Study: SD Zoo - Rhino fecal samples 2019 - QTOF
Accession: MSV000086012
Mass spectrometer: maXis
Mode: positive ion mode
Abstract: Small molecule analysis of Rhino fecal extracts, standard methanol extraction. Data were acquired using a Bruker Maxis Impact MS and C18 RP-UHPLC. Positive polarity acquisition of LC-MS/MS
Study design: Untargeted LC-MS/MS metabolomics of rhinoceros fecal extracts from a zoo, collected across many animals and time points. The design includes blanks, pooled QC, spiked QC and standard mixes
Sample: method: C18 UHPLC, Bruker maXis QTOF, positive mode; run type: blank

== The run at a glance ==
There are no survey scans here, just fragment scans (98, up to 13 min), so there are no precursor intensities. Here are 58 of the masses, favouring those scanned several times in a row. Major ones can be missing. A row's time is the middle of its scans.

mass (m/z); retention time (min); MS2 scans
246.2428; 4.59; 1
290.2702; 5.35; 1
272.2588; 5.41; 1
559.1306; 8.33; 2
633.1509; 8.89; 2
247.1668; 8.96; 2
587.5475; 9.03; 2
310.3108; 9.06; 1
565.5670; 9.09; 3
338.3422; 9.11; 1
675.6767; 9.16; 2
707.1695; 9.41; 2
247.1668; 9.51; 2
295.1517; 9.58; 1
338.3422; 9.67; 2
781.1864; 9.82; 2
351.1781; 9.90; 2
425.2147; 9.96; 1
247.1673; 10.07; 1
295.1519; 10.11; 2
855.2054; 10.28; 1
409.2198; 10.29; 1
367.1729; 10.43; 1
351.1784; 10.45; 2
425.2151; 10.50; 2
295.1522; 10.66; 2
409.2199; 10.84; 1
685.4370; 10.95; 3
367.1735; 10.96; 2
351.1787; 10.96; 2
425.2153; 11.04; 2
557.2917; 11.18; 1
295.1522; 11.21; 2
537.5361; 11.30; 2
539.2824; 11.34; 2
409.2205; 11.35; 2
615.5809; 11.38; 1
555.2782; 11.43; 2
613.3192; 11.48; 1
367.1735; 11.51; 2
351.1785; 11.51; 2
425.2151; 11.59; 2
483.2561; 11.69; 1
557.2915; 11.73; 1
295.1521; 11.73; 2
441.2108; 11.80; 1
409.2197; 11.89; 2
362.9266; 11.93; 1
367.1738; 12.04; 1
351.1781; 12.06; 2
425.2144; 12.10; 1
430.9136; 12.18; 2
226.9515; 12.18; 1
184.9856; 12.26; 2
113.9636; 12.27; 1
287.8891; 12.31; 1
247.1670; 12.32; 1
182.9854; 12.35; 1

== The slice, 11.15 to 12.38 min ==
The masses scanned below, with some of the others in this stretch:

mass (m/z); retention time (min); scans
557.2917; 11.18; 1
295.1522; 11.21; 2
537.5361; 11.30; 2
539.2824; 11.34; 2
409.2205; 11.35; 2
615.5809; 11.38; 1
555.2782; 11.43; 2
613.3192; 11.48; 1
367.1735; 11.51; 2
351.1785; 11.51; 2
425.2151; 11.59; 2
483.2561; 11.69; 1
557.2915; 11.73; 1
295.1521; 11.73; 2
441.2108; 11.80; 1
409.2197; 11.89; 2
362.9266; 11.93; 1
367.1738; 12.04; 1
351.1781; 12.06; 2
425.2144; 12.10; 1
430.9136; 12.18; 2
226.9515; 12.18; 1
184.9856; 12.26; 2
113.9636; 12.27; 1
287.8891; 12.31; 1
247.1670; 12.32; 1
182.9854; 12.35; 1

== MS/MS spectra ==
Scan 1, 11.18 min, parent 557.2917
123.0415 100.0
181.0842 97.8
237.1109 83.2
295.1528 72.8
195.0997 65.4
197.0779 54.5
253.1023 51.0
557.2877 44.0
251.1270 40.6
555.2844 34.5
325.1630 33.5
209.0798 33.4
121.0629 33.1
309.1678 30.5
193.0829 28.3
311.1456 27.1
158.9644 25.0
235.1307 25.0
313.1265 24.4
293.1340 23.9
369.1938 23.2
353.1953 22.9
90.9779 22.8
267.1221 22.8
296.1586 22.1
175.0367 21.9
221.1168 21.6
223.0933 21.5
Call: Candidate ion formulas, none certain: C26H46NaO11+ 0.08.

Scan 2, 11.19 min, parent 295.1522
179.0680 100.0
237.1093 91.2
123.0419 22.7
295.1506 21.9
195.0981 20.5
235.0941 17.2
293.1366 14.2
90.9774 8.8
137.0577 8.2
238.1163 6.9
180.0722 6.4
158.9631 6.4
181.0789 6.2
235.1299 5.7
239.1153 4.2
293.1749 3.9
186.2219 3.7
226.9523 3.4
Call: Tentative composition C14H24NaO5+.
Structure candidates for C14H24O5 [M+Na]+, most likely first: 1,2-bis[(4S)-2,2-dimethyl-1,3-dioxolan-4-yl]but-3-en-2-ol, C=CC(O)(CC1COC(C)(C)O1)C1COC(C)(C)O1: 0.16; not listed: 0.84

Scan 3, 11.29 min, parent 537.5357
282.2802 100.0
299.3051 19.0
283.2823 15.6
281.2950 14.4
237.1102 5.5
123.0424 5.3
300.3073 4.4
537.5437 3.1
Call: Likely formula C34H68N2O2 ([M+H]+, ion C34H69N2O2+). This scan alone may not settle the call.
Structure candidates for C34H68N2O2 [M+H]+, most likely first: N-[2-(hexadecanoylamino)ethyl]hexadecanamide, CCCCCCCCCCCCCCCC(=O)NCCNC(=O)CCCCCCCCCCCCCCC: 0.16; 2-hexyl-N-[2-(2-hexyldecanoylamino)ethyl]decanamide, CCCCCCCCC(CCCCCC)C(=O)NCCNC(=O)C(CCCCCC)CCCCCCCC: 0.03; not listed: 0.81

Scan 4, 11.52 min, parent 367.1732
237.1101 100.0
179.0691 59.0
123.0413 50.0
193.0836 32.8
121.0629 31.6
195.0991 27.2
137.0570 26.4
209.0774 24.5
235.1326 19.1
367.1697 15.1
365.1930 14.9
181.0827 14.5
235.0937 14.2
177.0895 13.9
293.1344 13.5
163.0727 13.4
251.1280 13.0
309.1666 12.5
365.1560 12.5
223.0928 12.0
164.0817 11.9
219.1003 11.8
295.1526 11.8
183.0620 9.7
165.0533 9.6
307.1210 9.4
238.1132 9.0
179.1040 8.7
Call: Likely formula C17H28O7 ([M+Na]+, ion C17H28NaO7+). This scan alone may not settle the call.

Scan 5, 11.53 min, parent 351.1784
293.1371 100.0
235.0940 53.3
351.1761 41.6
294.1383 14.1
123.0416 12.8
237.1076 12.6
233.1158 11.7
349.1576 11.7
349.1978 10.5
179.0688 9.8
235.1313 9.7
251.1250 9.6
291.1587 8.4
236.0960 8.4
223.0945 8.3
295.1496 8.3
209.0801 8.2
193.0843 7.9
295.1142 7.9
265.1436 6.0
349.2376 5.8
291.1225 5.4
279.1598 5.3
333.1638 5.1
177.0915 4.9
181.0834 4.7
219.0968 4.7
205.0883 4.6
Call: Assigned ions: 295.1142 C13H20NaO6+, 265.1436 C15H21O4+, 251.1250 C12H20NaO4+, 235.0940 C11H16NaO4+. Likely formula C17H28O6 ([M+Na]+, ion C17H28NaO6+).

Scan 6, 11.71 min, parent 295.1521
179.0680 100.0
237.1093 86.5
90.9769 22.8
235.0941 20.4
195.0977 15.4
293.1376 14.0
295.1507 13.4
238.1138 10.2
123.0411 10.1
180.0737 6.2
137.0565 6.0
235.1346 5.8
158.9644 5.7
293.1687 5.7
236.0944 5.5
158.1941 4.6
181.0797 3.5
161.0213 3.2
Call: Tentative composition C14H24NaO5+.
Structure candidates for C14H24O5 [M+Na]+, most likely first: 1,2-bis[(4S)-2,2-dimethyl-1,3-dioxolan-4-yl]but-3-en-2-ol, C=CC(O)(CC1COC(C)(C)O1)C1COC(C)(C)O1: 0.16; not listed: 0.84

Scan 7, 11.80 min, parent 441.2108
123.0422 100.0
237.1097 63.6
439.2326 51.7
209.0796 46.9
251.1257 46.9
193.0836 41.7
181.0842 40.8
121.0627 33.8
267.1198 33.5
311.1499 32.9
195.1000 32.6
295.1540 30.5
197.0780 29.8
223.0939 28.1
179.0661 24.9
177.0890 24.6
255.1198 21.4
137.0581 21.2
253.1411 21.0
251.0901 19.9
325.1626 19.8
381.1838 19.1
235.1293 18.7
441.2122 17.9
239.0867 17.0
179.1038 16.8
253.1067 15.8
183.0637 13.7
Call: Likely formula C20H34O9 ([M+Na]+, ion C20H34NaO9+). This scan alone may not settle the call.

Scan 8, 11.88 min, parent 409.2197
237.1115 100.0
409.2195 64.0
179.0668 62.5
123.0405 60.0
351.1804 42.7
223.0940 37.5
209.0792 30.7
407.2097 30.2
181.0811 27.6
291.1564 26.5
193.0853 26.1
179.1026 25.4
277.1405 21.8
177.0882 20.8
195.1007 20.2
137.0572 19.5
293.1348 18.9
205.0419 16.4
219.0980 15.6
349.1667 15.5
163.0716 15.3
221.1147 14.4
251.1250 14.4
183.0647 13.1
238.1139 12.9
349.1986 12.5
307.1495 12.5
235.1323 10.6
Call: Tentative composition C20H34NaO7+. This scan alone may not settle the call.

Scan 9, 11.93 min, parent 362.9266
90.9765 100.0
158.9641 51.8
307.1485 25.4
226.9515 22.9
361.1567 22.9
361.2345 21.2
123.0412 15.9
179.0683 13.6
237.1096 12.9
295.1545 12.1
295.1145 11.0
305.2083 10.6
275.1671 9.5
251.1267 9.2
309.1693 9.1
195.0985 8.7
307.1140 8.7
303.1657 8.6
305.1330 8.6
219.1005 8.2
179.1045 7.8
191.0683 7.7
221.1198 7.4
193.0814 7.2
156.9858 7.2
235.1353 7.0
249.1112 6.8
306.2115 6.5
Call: Likely salt cluster ion. This scan alone may not settle the call.

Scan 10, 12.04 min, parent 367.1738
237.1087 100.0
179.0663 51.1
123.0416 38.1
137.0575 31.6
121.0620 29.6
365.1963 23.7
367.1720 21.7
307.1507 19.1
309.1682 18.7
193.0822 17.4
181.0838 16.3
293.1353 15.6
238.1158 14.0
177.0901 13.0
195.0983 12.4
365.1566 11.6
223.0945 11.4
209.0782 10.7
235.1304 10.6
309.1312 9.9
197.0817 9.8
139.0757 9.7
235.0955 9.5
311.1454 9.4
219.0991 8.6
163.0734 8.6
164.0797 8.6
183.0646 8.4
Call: Likely formula C17H28O7 ([M+Na]+, ion C17H28NaO7+). This scan alone may not settle the call.

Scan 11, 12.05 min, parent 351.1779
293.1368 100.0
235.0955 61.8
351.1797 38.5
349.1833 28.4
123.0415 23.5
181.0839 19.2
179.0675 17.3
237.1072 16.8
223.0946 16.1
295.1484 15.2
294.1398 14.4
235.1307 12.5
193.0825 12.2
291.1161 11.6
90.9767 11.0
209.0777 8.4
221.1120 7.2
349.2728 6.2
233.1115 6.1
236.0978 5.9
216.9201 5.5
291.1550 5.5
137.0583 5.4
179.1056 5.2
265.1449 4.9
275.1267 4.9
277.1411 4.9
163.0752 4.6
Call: Likely formula C17H28O6 ([M+Na]+, ion C17H28NaO6+).

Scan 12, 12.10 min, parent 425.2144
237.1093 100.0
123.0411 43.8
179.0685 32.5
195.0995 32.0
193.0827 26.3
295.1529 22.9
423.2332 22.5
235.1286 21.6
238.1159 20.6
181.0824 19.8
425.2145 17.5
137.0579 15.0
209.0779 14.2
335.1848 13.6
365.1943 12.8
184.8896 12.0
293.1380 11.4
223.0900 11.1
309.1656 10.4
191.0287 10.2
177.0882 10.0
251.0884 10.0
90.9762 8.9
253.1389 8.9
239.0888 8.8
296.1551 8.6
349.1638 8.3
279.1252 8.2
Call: Likely formula C20H34O8 ([M+Na]+, ion C20H34NaO8+).

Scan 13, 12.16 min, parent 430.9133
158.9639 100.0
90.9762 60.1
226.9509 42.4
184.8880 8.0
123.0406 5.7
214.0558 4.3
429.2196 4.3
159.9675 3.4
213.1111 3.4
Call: Likely salt cluster ion.

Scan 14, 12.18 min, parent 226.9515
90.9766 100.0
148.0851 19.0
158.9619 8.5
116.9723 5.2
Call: Likely salt cluster ion. This scan alone may not settle the call.

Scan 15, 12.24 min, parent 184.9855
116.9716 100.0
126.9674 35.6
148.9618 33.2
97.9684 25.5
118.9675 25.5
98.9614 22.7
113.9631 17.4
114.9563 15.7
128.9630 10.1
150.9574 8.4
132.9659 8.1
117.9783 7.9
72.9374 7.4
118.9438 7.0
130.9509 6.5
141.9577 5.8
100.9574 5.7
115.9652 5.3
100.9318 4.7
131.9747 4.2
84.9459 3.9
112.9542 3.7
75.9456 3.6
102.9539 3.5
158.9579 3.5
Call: Likely inorganic or metal-containing ion.

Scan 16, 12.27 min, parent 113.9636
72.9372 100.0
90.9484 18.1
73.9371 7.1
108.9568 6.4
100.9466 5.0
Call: Reads as iron adduct ion (FeC2H4NO+).

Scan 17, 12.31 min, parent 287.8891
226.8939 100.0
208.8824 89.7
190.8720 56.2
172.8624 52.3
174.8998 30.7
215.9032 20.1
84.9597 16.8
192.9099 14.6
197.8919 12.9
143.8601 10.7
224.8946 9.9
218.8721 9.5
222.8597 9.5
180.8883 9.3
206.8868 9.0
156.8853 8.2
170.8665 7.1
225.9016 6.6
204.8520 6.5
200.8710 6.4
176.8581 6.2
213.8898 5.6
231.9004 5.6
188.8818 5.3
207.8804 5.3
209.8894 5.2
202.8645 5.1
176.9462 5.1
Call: Likely inorganic or metal-containing ion.

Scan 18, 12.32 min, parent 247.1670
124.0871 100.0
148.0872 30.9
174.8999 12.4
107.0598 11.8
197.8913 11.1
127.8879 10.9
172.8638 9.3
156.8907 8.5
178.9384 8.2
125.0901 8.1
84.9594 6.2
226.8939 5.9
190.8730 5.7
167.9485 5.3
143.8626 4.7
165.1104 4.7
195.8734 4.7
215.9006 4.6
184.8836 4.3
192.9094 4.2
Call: Ion formula C12H19N6+; adduct and structure open. This scan alone may not settle the call.

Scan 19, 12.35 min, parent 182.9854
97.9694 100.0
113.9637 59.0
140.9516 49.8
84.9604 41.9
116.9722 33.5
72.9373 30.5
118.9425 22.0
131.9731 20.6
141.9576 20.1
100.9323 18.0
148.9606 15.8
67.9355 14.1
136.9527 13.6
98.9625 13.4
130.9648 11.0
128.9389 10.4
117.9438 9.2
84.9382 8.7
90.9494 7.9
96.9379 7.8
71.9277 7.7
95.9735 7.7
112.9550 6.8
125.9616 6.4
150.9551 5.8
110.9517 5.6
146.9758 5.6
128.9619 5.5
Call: Likely inorganic or metal-containing ion.

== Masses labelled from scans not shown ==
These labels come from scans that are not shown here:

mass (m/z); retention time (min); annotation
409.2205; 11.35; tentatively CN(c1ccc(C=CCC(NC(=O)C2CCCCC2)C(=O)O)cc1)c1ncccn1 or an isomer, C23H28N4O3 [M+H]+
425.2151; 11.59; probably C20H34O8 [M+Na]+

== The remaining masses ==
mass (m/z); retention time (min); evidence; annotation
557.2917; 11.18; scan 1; not assigned
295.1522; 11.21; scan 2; tentatively C14H24NaO5+
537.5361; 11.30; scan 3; probably C34H68N2O2 [M+H]+
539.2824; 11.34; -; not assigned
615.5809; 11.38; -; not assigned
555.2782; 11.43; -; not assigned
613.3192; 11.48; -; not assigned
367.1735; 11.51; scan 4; probably C17H28O7 [M+Na]+
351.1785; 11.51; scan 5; probably C17H28O6 [M+Na]+
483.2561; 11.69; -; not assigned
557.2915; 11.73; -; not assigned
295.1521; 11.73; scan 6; tentatively C14H24NaO5+
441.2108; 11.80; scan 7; probably C20H34O9 [M+Na]+
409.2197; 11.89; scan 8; tentatively C20H34NaO7+
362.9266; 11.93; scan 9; probably a salt cluster ion
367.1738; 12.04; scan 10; probably C17H28O7 [M+Na]+
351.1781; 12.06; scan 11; probably C17H28O6 [M+Na]+
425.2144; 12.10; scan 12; probably C20H34O8 [M+Na]+
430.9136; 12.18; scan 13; probably a salt cluster ion
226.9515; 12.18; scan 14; probably a salt cluster ion
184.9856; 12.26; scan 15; probably an inorganic or metal-containing ion
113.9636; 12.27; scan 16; probably an iron adduct ion
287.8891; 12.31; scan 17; probably an inorganic or metal-containing ion
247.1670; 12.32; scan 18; probably C12H19N6+
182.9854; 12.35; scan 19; probably an inorganic or metal-containing ion